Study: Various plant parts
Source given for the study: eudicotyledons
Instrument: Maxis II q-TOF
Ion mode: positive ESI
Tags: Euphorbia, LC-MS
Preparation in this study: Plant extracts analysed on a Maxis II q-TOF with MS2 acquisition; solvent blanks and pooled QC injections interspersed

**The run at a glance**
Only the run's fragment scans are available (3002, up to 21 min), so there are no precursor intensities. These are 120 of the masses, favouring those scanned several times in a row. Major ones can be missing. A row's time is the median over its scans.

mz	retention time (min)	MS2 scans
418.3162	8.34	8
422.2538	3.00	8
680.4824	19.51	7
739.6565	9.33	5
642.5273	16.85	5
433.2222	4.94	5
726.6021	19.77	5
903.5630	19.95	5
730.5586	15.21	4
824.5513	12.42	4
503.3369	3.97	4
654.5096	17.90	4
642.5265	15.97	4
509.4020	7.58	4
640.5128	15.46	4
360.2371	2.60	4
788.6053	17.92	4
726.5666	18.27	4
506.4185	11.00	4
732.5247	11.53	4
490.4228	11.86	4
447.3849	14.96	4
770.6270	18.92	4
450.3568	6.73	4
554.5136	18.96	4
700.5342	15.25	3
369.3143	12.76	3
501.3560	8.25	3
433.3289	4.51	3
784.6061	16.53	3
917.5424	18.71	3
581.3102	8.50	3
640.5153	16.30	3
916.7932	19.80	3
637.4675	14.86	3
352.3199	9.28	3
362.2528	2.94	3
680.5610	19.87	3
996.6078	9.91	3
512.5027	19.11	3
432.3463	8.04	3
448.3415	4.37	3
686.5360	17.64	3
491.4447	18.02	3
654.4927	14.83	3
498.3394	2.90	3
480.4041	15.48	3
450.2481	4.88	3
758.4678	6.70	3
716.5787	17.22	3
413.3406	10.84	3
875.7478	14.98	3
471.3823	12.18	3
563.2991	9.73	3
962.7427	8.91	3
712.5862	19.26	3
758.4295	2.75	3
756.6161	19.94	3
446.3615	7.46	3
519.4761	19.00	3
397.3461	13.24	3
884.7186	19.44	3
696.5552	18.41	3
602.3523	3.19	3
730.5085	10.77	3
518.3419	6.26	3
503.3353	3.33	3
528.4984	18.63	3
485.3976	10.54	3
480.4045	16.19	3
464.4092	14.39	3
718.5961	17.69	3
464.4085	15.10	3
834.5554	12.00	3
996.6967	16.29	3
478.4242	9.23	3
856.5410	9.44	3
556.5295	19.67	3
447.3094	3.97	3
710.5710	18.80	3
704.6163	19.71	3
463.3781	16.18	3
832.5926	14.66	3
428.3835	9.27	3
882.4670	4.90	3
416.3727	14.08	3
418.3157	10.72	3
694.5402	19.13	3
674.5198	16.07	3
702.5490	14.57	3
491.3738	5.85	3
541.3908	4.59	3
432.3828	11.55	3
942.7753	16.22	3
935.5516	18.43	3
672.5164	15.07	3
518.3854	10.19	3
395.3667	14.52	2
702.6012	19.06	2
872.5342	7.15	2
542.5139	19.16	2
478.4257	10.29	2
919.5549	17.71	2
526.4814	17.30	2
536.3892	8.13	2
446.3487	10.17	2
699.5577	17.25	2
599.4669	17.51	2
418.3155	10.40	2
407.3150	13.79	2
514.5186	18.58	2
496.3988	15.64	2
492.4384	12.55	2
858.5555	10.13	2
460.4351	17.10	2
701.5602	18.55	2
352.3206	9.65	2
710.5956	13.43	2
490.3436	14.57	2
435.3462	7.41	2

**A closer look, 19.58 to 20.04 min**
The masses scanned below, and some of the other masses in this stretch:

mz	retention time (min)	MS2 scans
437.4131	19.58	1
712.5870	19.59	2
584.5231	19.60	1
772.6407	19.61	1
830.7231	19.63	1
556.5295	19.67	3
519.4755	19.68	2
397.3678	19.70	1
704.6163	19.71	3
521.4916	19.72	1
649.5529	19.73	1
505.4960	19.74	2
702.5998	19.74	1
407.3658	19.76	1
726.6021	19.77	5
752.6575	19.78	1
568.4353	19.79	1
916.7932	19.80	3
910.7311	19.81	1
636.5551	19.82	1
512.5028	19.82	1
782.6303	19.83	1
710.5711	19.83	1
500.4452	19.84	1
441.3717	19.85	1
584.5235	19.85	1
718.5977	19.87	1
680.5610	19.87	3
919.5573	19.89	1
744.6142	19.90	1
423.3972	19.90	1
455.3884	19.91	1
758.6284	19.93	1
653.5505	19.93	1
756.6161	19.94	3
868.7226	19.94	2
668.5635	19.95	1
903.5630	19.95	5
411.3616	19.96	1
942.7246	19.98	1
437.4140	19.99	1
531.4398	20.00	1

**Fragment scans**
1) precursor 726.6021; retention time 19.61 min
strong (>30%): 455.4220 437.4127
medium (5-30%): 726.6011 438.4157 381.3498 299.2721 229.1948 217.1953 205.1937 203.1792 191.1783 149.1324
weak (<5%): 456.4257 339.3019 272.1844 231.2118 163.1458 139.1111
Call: Ion formula C44H81NNaO5+; adduct and structure open. Another ion of the same compound would help confirm this. Estimated probability 0.95.
Peak assignments: 139.1111 C9H15O+; 203.1792 C15H23+; 217.1953 C16H25+; 231.2118 C17H27+; 726.6011 C44H81NNaO5+ (precursor)

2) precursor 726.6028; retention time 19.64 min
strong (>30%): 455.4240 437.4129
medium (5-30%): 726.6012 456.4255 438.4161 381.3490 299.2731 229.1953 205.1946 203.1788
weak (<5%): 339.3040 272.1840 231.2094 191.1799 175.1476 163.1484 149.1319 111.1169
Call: Ion formula C44H81NNaO5+; adduct and structure open. Another ion of the same compound would help confirm this. Estimated probability 0.95.
Peak assignments: 111.1169 C8H15+; 191.1799 C14H23+; 229.1953 C17H25+; 726.6012 C44H81NNaO5+ (precursor)

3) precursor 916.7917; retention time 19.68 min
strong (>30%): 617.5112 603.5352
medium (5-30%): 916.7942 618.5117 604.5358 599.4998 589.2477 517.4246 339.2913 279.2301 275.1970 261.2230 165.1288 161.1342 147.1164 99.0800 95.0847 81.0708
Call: Tentative composition C57H106NO7+. Estimated probability 0.81.
Peak assignments: 81.0708 C6H9+; 95.0847 C7H11+; 99.0800 C6H11O+; 165.1288 C11H17O+; 261.2230 C18H29O+; 275.1970 C18H27O2+; 279.2301 C18H31O2+; 517.4246 C33H57O4+; 599.4998 C39H67O4+; 603.5352 C39H71O4+; 617.5112 C39H69O5+; 916.7942 C57H106NO7+ (precursor)

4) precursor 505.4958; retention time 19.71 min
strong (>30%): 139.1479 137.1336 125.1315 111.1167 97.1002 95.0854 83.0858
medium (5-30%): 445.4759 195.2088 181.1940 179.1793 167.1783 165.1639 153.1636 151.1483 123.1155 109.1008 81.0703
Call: Tentative composition C34H65O2+. Estimated probability 0.64.
Peak assignments: 81.0703 C6H9+; 83.0858 C6H11+; 95.0854 C7H11+; 97.1002 C7H13+; 109.1008 C8H13+; 111.1167 C8H15+; 125.1315 C9H17+; 137.1336 C10H17+; 139.1479 C10H19+; 151.1483 C11H19+; 153.1636 C11H21+; 165.1639 C12H21+; 167.1783 C12H23+; 179.1793 C13H23+; 181.1940 C13H25+; 195.2088 C14H27+; 445.4759 C32H61+

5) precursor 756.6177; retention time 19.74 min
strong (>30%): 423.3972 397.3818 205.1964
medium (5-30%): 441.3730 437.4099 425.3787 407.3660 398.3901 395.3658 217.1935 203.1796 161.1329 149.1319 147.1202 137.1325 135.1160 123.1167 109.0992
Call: Tentative formulas, best first: C47H82NO6+ 0.16; C44H87NO6P+ 0.10.

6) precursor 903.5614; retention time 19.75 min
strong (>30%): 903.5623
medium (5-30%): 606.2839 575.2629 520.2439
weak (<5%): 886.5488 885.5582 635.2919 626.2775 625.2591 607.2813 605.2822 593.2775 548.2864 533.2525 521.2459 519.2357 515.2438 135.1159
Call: Tentative composition C55H75N4O7+. This spectrum alone may not be enough to confirm it. Estimated probability 0.62.
Peak assignments: 548.2864 C35H38N3O3+; 575.2629 C35H35N4O4+; 593.2775 C35H37N4O5+; 605.2822 C39H41O6+; 606.2839 C38H40NO6+; 607.2813 C37H39N2O6+; 625.2591 C35H37N4O7+; 626.2775 C36H40N3O7+; 885.5582 C55H73N4O6+; 903.5623 C55H75N4O7+ (precursor)

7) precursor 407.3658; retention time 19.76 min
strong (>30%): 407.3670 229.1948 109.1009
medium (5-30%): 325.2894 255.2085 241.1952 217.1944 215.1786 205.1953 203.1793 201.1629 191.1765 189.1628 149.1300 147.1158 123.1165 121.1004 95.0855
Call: Ion formula C30H47+; adduct and structure open. Estimated probability 0.96.
Chance of each structure for C30H50O2 [M+H-2H2O]+: Betulin, C=C(C)C1CCC2(CO)CCC3(C)C(CCC4C5(C)CCC(O)C(C)(C)C5CCC43C)C12: 13%; not listed: 87%
Peak assignments: 95.0855 C7H11+; 109.1009 C8H13+; 189.1628 C14H21+; 201.1629 C15H21+; 203.1793 C15H23+; 205.1953 C15H25+; 215.1786 C16H23+; 217.1944 C16H25+; 229.1948 C17H25+; 241.1952 C18H25+; 255.2085 C19H27+; 325.2894 C24H37+; 407.3670 C30H47+ (precursor)

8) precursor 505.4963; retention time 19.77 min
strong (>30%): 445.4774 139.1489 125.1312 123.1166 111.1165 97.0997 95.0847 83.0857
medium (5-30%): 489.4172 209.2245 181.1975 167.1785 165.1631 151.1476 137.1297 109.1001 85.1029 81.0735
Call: Tentative composition C34H65O2+. Estimated probability 0.64.
Peak assignments: 83.0857 C6H11+; 85.1029 C6H13+; 95.0847 C7H11+; 97.0997 C7H13+; 109.1001 C8H13+; 111.1165 C8H15+; 125.1312 C9H17+; 139.1489 C10H19+; 151.1476 C11H19+; 165.1631 C12H21+; 167.1785 C12H23+; 209.2245 C15H29+; 445.4774 C32H61+

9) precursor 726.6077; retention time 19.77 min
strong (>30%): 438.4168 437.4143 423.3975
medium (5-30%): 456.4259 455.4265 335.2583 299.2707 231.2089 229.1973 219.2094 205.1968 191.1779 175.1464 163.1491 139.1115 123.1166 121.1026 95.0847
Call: Tentative formulas, best first: C46H80NO5+ 0.22.

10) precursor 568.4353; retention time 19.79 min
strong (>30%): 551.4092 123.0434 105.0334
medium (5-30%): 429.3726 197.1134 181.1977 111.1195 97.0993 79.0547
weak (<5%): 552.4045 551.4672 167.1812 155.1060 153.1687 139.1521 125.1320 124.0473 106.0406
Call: C36H58NO4+; most likely C36H54O4 as [M+NH4]+. No structure assigned. Estimated probability 0.92.
Peak assignments: 79.0547 C6H7+; 97.0993 C7H13+; 105.0334 C7H5O+; 123.0434 C7H7O2+; 429.3726 C29H49O2+; 551.4092 C36H55O4+; 552.4045 C35H54NO4+

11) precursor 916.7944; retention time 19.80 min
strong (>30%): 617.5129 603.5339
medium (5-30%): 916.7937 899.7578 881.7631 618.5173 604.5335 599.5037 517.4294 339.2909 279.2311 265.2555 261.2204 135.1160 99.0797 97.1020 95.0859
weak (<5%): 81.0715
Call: Ion formula C57H106NO7+; adduct and structure open. Estimated probability 0.94. Likely class: Glycerolipids.
Peak assignments: 81.0715 C6H9+; 95.0859 C7H11+; 97.1020 C7H13+; 99.0797 C6H11O+; 261.2204 C18H29O+; 279.2311 C18H31O2+; 339.2909 C21H39O3+; 517.4294 C33H57O4+; 599.5037 C39H67O4+; 603.5339 C39H71O4+; 604.5335 C38H70NO4+; 617.5129 C39H69O5+; 881.7631 C57H101O6+; 916.7937 C57H106NO7+ (precursor)

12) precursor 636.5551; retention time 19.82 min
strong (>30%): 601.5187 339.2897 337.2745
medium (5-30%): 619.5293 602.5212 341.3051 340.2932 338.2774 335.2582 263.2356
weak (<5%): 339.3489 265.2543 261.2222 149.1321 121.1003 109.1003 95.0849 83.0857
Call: Level 3: DG 18:1_18:2 | C39H70O5 | [M+NH4]+. Double-bond positions are not determined.
Peak assignments: 95.0849 C7H11+; 109.1003 C8H13+; 261.2222 C18H29O+; 263.2356 C18H31O+; 265.2543 C18H33O+; 335.2582 C21H35O3+; 337.2745 C21H37O3+; 339.2897 C21H39O3+; 341.3051 C21H41O3+; 601.5187 C39H69O4+; 619.5293 C39H71O5+

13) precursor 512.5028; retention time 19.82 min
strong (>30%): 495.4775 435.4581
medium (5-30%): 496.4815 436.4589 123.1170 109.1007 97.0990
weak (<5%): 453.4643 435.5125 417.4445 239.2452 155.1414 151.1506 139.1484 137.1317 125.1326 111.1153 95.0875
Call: Ion formula C32H66NO3+; adduct and structure open. Estimated probability 1.00. Likely class: Fatty Acyls.
Peak assignments: 109.1007 C8H13+; 417.4445 C30H57+; 435.4581 C30H59O+; 495.4775 C32H63O3+

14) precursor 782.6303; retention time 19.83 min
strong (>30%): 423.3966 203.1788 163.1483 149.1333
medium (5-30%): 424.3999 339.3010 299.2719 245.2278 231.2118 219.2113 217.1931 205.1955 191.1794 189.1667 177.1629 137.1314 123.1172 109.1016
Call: C49H84NO6+; most likely C49H80O6 as [M+NH4]+. No structure assigned. Estimated probability 0.94.
Peak assignments: 109.1016 C8H13+; 137.1314 C10H17+; 177.1629 C13H21+; 191.1794 C14H23+; 203.1788 C15H23+; 205.1955 C15H25+; 217.1931 C16H25+; 219.2113 C16H27+; 231.2118 C17H27+; 245.2278 C18H29+; 299.2719 C22H35+; 339.3010 C25H39+; 423.3966 C31H51+

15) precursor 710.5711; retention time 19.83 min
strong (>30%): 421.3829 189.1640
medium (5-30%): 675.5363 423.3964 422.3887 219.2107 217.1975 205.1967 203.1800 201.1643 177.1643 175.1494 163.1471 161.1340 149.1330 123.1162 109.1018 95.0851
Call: Tentative composition C45H76NO5+. Estimated probability 0.57.
Peak assignments: 95.0851 C7H11+; 109.1018 C8H13+; 177.1643 C13H21+; 189.1640 C14H21+; 201.1643 C15H21+; 203.1800 C15H23+; 205.1967 C15H25+; 219.2107 C16H27+; 421.3829 C31H49+; 423.3964 C31H51+; 675.5363 C45H71O4+

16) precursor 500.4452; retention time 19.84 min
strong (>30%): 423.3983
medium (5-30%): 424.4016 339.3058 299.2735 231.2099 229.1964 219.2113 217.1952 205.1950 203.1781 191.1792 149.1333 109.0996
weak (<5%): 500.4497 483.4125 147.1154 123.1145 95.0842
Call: C33H58NO2+; most likely C33H54O2 as [M+NH4]+. No structure assigned. Estimated probability 0.95.
Peak assignments: 95.0842 C7H11+; 109.0996 C8H13+; 191.1792 C14H23+; 203.1781 C15H23+; 205.1950 C15H25+; 217.1952 C16H25+; 219.2113 C16H27+; 229.1964 C17H25+; 231.2099 C17H27+; 299.2735 C22H35+; 339.3058 C25H39+; 423.3983 C31H51+; 500.4497 C33H58NO2+ (precursor)

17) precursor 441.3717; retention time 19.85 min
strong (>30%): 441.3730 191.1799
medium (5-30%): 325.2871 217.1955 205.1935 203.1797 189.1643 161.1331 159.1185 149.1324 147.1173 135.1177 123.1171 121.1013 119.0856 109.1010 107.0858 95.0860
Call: Ion formula C30H49O2+; adduct and structure open. Estimated probability 1.00. Likely class: Prenol lipids.
Peak assignments: 95.0860 C7H11+; 107.0858 C8H11+; 109.1010 C8H13+; 119.0856 C9H11+; 189.1643 C14H21+; 191.1799 C14H23+; 203.1797 C15H23+; 205.1935 C15H25+; 217.1955 C16H25+; 325.2871 C24H37+; 441.3730 C30H49O2+ (precursor)

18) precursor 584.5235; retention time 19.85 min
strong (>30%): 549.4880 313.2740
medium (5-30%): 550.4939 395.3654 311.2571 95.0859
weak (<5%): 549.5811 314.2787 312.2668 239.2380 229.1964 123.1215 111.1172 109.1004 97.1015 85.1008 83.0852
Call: The fragments point to diacylglycerol: DG 16:0_16:1, C35H66O5, [M+NH4]+. Chain lengths come from the fragments; sn-positions and double-bond positions are open.
Peak assignments: 83.0852 C6H11+; 95.0859 C7H11+; 109.1004 C8H13+; 311.2571 C19H35O3+; 313.2740 C19H37O3+; 549.4880 C35H65O4+

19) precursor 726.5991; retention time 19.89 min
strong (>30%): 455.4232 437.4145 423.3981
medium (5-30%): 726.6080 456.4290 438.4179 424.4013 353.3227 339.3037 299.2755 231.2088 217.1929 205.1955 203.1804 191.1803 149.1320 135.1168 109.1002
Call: Tentative formulas, best first: C46H80NO5+ 0.27.

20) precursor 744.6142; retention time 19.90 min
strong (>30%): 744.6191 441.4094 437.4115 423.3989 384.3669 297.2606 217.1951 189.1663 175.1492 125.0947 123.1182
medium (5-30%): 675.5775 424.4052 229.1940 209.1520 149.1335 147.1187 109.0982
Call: Tentative composition C46H82NO6+. Estimated probability 0.78.
Peak assignments: 125.0947 C8H13O+; 209.1520 C13H21O2+; 217.1951 C16H25+; 229.1940 C17H25+; 297.2606 C22H33+; 423.3989 C31H51+; 437.4115 C32H53+; 441.4094 C31H53O+; 744.6191 C46H82NO6+ (precursor)

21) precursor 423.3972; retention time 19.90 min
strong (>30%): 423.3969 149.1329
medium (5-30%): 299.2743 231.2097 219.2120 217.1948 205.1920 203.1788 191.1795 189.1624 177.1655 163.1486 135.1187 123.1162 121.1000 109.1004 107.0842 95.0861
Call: Tentative composition C31H51+. Estimated probability 0.81.
Peak assignments: 95.0861 C7H11+; 107.0842 C8H11+; 109.1004 C8H13+; 177.1655 C13H21+; 189.1624 C14H21+; 191.1795 C14H23+; 203.1788 C15H23+; 217.1948 C16H25+; 219.2120 C16H27+; 231.2097 C17H27+; 299.2743 C22H35+; 423.3969 C31H51+ (precursor)

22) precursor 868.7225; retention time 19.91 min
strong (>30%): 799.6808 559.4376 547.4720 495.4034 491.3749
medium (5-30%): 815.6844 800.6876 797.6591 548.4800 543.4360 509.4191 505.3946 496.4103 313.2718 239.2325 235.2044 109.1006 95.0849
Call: No confident match or formula.

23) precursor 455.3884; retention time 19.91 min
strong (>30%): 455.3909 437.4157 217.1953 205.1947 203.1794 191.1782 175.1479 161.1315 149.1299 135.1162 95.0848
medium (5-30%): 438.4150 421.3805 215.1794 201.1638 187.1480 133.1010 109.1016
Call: Tentative composition C31H51O2+. Estimated probability 0.73.
Peak assignments: 95.0848 C7H11+; 109.1016 C8H13+; 187.1480 C14H19+; 191.1782 C14H23+; 201.1638 C15H21+; 203.1794 C15H23+; 205.1947 C15H25+; 215.1794 C16H23+; 217.1953 C16H25+; 455.3909 C31H51O2+ (precursor)

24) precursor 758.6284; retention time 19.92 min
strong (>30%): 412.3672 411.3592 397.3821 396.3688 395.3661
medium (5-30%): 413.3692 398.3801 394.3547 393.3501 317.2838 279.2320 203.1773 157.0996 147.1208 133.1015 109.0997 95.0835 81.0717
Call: Tentative composition C47H84NO6+. Estimated probability 0.57.
Peak assignments: 95.0835 C7H11+; 109.0997 C8H13+; 157.0996 C12H13+; 203.1773 C15H23+; 279.2320 C18H31O2+; 317.2838 C22H37O+; 393.3501 C29H45+; 395.3661 C29H47+; 397.3821 C29H49+; 398.3801 C28H48N+; 411.3592 C29H47O+

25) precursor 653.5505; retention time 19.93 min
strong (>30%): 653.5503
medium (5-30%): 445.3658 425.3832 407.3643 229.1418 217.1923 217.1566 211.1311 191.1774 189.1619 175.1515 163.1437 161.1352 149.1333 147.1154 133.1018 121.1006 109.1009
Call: Unassigned.

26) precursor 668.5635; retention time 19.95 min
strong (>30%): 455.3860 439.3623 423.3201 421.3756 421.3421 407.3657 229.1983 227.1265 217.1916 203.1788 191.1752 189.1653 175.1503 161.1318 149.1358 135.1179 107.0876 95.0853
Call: Tentative composition C43H74NO4+. Estimated probability 0.66.
Chance of each structure for C43H73NO4 [M+H]+: C=C(C)C1CCC2(C(=O)NCCCCCCCCCCCCC(=O)O)CCC3(C)C(CCC4C5(C)CCC(O)C(C)(C)C5CCC43C)C12: 21%; C=C(C)C1CCC2(CCCN(CC)CC)CCC3(C)C(CCC4C5(C)CCC(OC(=O)CC(C)(C)CC(=O)O)C(C)(C)C5CCC43C)C12: 4%; C=C(C)C1CCC2(CCN(CCC)CCC)CCC3(C)C(CCC4C5(C)CCC(OC(=O)CC(C)(C)C(=O)O)C(C)(C)C5CCC43C)C12: 3%; not listed: 72%
Peak assignments: 95.0853 C7H11+; 189.1653 C14H21+; 203.1788 C15H23+; 227.1265 C12H19O4+; 407.3657 C30H47+; 421.3421 C30H45O+; 423.3201 C29H43O2+; 455.3860 C31H51O2+

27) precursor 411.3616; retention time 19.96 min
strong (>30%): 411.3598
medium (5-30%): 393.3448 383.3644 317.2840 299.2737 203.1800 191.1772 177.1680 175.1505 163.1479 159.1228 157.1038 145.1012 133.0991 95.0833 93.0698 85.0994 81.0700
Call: Ion formula C29H47O+; adduct and structure open. Estimated probability 0.99.
Peak assignments: 81.0700 C6H9+; 85.0994 C6H13+; 93.0698 C7H9+; 145.1012 C11H13+; 191.1772 C14H23+; 203.1800 C15H23+; 299.2737 C22H35+; 317.2840 C22H37O+; 383.3644 C28H47+; 411.3598 C29H47O+ (precursor)

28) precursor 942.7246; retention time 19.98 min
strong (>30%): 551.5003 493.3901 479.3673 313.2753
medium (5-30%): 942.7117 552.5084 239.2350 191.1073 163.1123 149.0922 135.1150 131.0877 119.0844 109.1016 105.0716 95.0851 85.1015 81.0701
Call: Low-mass fragments fit 109.1016 C8H13+, 85.1015 C6H13+.

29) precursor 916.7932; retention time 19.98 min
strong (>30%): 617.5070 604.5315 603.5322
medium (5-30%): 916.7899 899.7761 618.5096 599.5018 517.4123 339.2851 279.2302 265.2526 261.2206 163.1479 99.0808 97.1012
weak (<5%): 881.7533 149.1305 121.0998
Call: Ion formula C57H106NO7+; adduct and structure open. Estimated probability 0.94. Likely class: Glycerolipids.
Peak assignments: 97.1012 C7H13+; 99.0808 C6H11O+; 261.2206 C18H29O+; 265.2526 C18H33O+; 279.2302 C18H31O2+; 339.2851 C21H39O3+; 517.4123 C29H57O7+; 599.5018 C39H67O4+; 603.5322 C39H71O4+; 604.5315 C38H70NO4+; 617.5070 C39H69O5+; 881.7533 C57H101O6+; 899.7761 C57H103O7+; 916.7899 C57H106NO7+ (precursor)

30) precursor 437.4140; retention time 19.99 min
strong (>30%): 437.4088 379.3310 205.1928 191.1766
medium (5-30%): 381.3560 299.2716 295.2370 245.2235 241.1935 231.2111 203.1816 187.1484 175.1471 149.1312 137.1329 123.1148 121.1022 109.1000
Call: Tentative composition C32H53+. Estimated probability 0.64.
Chance of each structure for C32H52 [M+H]+: C=C1CC(C)(C)CC2C3=CCC4C5(C)CCC(C)C(C)(C)C5CCC4(C)C3(C)CCC12C: 16%; C=C(C)C1CCC2(CC)CCC3(C)C(CCC4C5(C)CC=C(C)C(C)(C)C5CCC43C)C12: 3%; not listed: 81%
Peak assignments: 109.1000 C8H13+; 137.1329 C10H17+; 187.1484 C14H19+; 205.1928 C15H25+; 231.2111 C17H27+; 241.1935 C18H25+; 245.2235 C18H29+; 299.2716 C22H35+; 379.3310 C28H43+; 437.4088 C32H53+ (precursor)

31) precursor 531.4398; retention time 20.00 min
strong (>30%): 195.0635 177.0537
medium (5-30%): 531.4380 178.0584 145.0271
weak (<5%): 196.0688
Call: Ion formula C34H59O4+; adduct and structure open. Estimated probability 0.99. Likely class: Cinnamic acids and derivatives.
Peak assignments: 145.0271 C9H5O2+; 177.0537 C10H9O3+; 195.0635 C10H11O4+; 531.4380 C34H59O4+ (precursor)

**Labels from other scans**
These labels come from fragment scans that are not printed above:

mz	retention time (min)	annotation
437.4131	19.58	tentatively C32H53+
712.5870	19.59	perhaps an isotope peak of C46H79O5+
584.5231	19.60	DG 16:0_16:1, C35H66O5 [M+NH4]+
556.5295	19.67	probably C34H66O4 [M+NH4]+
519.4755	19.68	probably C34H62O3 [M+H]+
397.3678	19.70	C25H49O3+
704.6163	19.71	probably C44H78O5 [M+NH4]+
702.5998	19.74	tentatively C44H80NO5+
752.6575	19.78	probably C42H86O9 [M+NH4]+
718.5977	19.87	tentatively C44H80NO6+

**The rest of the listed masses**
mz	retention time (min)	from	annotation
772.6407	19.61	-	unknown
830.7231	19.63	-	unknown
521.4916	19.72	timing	probably [M+H-H2O]+ of the molecule that gives 556.5295 (C34H66O4)
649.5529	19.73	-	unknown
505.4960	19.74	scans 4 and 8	tentatively C34H65O2+
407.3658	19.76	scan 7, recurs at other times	C30H47+ (perhaps background, or a peak's tail)
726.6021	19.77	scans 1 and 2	probably C44H81NNaO5+
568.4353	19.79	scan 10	probably C36H54O4 [M+NH4]+
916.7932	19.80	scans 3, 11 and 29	tentatively C57H106NO7+
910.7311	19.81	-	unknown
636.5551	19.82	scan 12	DG 18:1_18:2, C39H70O5 [M+NH4]+
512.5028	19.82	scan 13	C32H66NO3+
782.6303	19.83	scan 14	probably C49H80O6 [M+NH4]+
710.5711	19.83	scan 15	tentatively C45H76NO5+
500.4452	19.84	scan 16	probably C33H54O2 [M+NH4]+
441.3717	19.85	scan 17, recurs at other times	C30H49O2+ (perhaps background, or a peak's tail)
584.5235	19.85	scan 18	DG 16:0_16:1, C35H66O5 [M+NH4]+
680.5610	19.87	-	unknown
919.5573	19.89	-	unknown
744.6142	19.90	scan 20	tentatively C46H82NO6+
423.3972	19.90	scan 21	tentatively C31H51+
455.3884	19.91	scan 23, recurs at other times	tentatively C31H51O2+ (perhaps background, or a peak's tail)
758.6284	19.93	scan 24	tentatively C47H84NO6+
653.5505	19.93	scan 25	unknown
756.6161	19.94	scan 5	unknown
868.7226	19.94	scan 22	unknown
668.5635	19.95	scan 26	tentatively C43H74NO4+
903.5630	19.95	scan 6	tentatively C55H75N4O7+
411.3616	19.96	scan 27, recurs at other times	C29H47O+ (perhaps background, or a peak's tail)
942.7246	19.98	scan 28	unknown
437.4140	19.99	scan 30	tentatively C32H53+
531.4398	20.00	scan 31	C34H59O4+

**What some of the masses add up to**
- At 19.67 min, 2 masses probably come from one molecule, C34H66O4: 556.5295 [M+NH4]+ and 521.4916 [M+H-H2O]+.